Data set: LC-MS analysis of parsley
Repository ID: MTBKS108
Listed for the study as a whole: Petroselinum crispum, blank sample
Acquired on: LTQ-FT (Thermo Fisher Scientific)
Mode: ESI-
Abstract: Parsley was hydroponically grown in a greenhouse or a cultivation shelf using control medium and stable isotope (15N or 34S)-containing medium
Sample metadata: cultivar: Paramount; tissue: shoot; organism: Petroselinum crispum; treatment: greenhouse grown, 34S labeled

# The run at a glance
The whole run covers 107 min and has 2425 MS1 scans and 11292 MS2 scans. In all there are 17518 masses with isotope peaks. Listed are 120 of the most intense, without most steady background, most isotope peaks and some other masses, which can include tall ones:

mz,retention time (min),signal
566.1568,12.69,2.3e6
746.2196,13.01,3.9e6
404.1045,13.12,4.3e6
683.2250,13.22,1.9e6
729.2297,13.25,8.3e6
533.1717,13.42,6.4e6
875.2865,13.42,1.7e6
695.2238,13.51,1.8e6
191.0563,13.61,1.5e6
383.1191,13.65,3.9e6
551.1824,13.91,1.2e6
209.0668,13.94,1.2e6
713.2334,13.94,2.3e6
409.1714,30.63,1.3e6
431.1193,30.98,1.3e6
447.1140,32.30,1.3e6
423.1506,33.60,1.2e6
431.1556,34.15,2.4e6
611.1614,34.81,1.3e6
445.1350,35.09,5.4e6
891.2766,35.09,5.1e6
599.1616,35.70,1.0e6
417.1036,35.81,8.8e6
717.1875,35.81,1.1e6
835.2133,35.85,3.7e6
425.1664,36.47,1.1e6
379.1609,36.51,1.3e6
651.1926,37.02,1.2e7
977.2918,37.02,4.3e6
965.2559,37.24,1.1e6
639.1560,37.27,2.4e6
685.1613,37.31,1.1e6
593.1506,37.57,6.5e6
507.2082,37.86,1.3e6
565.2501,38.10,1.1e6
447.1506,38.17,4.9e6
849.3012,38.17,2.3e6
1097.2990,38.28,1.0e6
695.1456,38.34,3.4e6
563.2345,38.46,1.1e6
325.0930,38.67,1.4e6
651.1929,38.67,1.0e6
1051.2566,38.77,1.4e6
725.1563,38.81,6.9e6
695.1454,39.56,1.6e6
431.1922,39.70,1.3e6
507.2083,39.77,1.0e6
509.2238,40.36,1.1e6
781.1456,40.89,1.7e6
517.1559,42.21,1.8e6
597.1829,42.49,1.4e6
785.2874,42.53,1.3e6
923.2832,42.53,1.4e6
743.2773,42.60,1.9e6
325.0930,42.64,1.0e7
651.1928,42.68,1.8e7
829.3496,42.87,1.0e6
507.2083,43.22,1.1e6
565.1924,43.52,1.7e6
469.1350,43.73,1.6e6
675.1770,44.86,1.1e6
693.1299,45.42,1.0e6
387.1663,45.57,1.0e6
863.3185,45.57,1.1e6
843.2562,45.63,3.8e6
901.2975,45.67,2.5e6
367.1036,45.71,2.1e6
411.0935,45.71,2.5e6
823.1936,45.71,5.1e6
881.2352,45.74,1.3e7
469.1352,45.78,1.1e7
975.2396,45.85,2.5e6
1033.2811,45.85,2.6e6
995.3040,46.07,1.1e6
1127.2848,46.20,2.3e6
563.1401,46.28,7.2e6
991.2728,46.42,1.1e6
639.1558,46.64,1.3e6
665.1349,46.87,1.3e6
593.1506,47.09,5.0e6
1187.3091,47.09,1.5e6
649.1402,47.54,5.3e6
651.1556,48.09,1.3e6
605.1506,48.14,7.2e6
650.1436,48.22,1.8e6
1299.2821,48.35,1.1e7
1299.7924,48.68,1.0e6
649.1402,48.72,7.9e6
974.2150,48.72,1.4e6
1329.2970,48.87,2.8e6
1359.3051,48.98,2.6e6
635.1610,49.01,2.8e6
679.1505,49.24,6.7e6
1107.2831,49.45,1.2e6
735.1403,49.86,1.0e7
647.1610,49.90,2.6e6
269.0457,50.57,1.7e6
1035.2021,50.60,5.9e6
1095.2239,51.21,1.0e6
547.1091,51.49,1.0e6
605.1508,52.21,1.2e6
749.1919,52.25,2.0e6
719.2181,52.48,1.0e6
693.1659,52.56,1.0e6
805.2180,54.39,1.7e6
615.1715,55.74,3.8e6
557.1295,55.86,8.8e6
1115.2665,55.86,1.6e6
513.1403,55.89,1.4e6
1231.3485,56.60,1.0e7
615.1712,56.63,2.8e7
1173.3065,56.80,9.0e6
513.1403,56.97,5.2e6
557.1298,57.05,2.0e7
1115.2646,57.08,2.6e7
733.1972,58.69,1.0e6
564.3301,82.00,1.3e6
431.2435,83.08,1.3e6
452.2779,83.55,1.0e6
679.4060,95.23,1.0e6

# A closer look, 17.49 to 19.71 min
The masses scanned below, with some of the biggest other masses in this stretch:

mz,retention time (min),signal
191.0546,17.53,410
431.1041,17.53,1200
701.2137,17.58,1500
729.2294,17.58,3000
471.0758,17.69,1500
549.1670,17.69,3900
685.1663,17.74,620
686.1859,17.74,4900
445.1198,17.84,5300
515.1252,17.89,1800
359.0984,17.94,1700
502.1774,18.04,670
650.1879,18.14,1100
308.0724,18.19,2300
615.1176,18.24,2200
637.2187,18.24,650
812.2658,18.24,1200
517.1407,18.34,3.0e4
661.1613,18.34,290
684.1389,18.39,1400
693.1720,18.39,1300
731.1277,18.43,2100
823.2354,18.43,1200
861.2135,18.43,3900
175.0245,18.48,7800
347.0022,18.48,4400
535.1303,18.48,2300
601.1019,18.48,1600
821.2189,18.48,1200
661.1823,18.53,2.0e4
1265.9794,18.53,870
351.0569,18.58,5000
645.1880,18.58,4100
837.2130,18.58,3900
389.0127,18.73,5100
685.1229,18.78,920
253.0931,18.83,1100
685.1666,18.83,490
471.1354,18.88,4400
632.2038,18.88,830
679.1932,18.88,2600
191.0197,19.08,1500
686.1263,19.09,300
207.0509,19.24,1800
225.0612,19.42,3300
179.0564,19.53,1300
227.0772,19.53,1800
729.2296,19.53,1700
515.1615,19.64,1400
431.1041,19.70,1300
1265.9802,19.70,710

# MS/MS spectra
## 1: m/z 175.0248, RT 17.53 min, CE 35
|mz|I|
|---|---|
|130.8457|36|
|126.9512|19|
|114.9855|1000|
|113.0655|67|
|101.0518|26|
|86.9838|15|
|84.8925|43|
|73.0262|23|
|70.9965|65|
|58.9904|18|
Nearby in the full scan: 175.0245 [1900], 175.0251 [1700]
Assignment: Tentative composition C6H7O6-. Much of the strong signal is not assigned to this ion.

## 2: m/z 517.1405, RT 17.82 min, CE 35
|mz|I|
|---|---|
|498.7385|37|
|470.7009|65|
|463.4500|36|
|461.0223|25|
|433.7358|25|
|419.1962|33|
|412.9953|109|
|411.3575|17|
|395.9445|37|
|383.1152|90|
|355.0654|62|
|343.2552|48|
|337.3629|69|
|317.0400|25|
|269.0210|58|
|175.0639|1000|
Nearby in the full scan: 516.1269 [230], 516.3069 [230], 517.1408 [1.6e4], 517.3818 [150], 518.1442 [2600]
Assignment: Tentative formulas, best first: C31H21N2O6- 0.33.

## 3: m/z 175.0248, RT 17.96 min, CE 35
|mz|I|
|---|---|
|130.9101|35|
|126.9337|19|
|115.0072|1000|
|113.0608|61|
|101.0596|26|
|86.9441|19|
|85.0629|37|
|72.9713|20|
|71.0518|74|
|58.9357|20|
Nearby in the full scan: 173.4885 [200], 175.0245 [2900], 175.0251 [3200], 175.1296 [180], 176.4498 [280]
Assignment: Tentative composition C6H7O6-. Much of the strong signal is not assigned to this ion. The spectrum may be mixed.

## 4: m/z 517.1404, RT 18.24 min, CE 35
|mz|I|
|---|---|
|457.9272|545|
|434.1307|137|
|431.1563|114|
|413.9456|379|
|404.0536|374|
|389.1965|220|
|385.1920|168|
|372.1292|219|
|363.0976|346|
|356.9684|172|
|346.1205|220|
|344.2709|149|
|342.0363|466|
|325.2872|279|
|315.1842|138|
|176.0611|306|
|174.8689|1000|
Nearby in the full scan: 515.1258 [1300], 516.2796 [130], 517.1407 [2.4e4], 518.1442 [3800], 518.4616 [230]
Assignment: Tentative composition C18H29O17-. This scan alone may not settle the call. Much of the strong signal is not assigned to this ion.

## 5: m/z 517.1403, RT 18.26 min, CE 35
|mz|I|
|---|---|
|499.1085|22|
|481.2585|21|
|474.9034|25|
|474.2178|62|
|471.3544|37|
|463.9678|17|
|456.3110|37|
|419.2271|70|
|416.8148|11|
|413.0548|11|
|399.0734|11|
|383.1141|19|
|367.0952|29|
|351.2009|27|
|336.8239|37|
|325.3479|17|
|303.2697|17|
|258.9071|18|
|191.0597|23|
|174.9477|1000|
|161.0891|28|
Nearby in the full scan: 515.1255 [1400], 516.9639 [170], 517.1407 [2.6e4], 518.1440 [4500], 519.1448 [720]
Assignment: Tentative composition C18H29O17-. This scan alone may not settle the call. Much of the strong signal is not assigned to this ion.

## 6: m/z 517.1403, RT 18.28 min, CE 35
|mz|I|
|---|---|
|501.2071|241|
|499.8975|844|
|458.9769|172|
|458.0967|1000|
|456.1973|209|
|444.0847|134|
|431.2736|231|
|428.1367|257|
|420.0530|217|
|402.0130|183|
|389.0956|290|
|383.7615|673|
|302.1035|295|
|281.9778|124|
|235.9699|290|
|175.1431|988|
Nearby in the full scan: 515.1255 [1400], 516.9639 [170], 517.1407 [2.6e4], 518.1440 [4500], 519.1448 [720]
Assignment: Tentative composition C18H29O17-. This scan alone may not settle the call. Much of the strong signal is not assigned to this ion.

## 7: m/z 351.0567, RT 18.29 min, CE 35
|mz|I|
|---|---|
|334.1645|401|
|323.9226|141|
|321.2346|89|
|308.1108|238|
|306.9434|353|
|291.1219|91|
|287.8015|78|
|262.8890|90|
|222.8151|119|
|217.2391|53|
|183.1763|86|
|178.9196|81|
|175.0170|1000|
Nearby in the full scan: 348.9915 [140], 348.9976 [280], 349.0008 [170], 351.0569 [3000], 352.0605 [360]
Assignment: Tentative composition C12H15O12-. Another ion of the same compound would help confirm this. Much of the strong signal is not assigned to this ion.

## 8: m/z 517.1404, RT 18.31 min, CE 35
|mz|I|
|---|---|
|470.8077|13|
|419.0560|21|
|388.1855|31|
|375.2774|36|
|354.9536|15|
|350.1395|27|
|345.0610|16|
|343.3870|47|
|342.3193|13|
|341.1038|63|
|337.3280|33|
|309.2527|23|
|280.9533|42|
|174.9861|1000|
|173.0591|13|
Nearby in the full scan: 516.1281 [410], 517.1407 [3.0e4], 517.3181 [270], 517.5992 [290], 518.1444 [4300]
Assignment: Tentative composition C18H29O17-. This scan alone may not settle the call. Much of the strong signal is not assigned to this ion.

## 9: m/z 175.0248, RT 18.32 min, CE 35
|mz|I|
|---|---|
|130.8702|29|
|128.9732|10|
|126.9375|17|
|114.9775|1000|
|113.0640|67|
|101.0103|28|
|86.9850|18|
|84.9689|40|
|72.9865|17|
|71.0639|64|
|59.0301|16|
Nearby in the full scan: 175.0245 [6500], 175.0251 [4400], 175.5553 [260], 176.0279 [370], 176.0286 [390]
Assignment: The ion is C6H7O6-. This scan alone may not settle the call. Much of the strong signal is not assigned to this ion.

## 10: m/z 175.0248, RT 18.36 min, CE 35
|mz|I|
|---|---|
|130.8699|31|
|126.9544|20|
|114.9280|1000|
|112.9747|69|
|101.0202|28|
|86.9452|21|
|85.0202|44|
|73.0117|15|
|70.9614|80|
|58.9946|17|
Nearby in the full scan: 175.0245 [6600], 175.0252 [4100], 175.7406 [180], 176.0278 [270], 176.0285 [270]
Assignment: The ion is C6H7O6-. This scan alone may not settle the call. Much of the strong signal is not assigned to this ion.

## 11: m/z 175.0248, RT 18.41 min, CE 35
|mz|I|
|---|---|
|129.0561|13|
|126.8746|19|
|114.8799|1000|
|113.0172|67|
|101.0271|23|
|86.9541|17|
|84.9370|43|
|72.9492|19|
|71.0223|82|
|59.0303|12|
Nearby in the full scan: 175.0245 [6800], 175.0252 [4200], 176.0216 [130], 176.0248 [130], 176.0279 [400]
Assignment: The ion is C6H7O6-. This scan alone may not settle the call. Much of the strong signal is not assigned to this ion.

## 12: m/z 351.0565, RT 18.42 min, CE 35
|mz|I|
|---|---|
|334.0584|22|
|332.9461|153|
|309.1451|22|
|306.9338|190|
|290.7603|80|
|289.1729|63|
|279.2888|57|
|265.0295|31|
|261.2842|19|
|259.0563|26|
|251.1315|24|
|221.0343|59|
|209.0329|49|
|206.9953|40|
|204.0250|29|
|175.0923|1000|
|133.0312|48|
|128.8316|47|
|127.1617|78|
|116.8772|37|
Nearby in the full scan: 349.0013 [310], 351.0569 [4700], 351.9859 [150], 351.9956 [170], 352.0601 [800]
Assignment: Tentative composition C12H15O12-. Another ion of the same compound would help confirm this. Much of the strong signal is not assigned to this ion.

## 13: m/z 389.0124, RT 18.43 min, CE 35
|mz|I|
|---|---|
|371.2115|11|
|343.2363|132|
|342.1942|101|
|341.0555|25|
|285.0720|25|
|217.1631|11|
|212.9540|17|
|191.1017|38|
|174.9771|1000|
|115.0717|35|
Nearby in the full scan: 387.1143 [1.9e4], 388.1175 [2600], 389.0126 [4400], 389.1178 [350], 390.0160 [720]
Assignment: Tentative formulas, best first: C13H13N2O8S2- 0.10.

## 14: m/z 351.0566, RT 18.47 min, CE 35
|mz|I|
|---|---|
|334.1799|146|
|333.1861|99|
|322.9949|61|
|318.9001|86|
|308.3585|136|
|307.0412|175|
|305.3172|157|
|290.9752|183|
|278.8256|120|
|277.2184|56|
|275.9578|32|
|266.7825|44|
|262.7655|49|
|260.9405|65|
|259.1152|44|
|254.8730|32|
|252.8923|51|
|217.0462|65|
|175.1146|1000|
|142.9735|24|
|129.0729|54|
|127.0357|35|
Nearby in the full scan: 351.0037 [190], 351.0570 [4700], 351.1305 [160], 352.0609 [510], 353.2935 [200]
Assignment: Tentative composition C12H15O12-. Another ion of the same compound would help confirm this.

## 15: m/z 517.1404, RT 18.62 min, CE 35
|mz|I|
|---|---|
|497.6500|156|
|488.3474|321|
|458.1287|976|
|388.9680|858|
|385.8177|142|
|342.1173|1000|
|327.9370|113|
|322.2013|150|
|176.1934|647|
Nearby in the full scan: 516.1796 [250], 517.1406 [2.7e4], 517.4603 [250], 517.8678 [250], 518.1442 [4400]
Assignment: Tentative composition C18H29O17-. This scan alone may not settle the call. Much of the strong signal is not assigned to this ion.

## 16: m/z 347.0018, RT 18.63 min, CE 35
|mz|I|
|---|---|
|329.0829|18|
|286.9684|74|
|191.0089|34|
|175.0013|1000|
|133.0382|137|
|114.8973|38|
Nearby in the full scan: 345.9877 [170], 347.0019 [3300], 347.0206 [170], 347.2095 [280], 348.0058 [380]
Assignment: Tentative formulas, best first: C11H11N2O7S2- 0.21.

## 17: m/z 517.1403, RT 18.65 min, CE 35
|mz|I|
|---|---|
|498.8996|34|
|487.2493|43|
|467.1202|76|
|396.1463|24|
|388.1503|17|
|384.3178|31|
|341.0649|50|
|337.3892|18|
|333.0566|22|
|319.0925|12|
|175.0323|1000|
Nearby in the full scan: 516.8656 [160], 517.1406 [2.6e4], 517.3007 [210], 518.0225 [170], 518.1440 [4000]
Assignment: Tentative composition C18H29O17-. This scan alone may not settle the call. Much of the strong signal is not assigned to this ion.

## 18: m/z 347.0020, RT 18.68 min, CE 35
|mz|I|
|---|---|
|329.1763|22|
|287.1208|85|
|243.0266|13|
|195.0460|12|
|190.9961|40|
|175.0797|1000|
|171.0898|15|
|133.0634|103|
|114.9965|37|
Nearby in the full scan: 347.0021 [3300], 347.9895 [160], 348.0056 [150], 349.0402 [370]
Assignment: Tentative formulas, best first: C13H10Cl2FN2O4- 0.15.

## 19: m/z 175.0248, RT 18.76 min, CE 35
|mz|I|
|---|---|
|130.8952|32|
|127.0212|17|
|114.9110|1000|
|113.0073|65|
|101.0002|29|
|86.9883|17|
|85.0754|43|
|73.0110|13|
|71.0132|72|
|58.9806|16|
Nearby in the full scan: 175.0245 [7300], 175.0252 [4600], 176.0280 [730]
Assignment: Likely inorganic or metal-containing ion.

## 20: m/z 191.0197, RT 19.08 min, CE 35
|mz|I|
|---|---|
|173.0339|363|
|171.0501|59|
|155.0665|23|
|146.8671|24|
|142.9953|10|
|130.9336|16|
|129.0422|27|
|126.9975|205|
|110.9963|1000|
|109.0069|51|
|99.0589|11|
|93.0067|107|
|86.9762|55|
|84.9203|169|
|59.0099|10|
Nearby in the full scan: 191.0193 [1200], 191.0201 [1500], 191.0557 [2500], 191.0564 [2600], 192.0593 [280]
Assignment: The ion is C6H7O7-. This scan alone may not settle the call. Much of the strong signal is not assigned to this ion. The spectrum may be mixed.

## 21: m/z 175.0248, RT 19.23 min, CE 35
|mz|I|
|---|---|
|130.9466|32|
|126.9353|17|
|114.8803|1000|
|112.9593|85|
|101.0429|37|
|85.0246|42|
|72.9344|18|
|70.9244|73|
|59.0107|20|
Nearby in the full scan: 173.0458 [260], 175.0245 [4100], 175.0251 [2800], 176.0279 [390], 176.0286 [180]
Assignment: The ion is C6H7O6-. This scan alone may not settle the call. Much of the strong signal is not assigned to this ion.

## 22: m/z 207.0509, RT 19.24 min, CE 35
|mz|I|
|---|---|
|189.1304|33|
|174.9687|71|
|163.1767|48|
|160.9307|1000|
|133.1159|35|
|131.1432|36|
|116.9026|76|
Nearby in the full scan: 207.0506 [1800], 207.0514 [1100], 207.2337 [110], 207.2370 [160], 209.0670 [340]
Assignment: Tentative composition C7H11O7-. Another ion of the same compound would help confirm this. Much of the strong signal is not assigned to this ion.

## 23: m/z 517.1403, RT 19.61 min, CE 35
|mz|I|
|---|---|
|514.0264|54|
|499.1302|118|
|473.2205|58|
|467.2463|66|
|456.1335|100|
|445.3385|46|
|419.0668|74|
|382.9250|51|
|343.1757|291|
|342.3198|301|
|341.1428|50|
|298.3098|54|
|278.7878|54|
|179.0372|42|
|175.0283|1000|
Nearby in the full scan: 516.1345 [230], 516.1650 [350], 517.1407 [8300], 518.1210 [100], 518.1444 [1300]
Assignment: Tentative composition C18H29O17-. Much of the strong signal is not assigned to this ion.

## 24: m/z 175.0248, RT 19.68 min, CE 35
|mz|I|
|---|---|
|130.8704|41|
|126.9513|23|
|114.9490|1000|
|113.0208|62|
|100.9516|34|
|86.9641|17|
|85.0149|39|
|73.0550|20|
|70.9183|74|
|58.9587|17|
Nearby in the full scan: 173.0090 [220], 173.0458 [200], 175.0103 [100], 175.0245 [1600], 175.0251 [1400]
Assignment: Tentative composition C6H7O6-. Much of the strong signal is not assigned to this ion. The spectrum may be mixed.

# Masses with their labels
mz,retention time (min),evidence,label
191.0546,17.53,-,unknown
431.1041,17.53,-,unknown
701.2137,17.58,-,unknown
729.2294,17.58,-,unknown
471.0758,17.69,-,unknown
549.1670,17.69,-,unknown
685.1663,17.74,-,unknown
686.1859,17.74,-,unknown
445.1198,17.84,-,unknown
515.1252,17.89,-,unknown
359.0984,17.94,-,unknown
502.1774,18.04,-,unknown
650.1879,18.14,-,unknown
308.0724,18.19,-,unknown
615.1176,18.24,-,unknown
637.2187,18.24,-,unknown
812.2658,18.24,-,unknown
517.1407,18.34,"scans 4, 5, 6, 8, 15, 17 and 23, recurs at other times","tentatively C18H29O17- (the spectrum may be mixed) (perhaps background, or a peak's tail)"
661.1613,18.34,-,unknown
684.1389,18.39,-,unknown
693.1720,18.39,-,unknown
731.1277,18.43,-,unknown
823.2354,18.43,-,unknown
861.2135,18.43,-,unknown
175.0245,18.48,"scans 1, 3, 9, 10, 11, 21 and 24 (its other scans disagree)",tentatively C6H7O6- (the spectrum may be mixed)
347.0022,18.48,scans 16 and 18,unknown
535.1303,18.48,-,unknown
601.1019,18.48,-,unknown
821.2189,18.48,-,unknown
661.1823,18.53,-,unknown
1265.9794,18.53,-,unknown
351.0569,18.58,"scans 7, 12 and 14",tentatively C12H15O12- (the spectrum may be mixed)
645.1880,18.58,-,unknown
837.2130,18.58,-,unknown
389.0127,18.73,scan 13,unknown
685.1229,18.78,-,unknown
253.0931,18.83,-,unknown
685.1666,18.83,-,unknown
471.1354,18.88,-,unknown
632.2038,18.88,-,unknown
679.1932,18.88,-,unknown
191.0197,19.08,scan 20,probably C6H7O7- (the spectrum may be mixed)
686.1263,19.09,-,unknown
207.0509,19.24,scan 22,tentatively C7H11O7- (the spectrum may be mixed)
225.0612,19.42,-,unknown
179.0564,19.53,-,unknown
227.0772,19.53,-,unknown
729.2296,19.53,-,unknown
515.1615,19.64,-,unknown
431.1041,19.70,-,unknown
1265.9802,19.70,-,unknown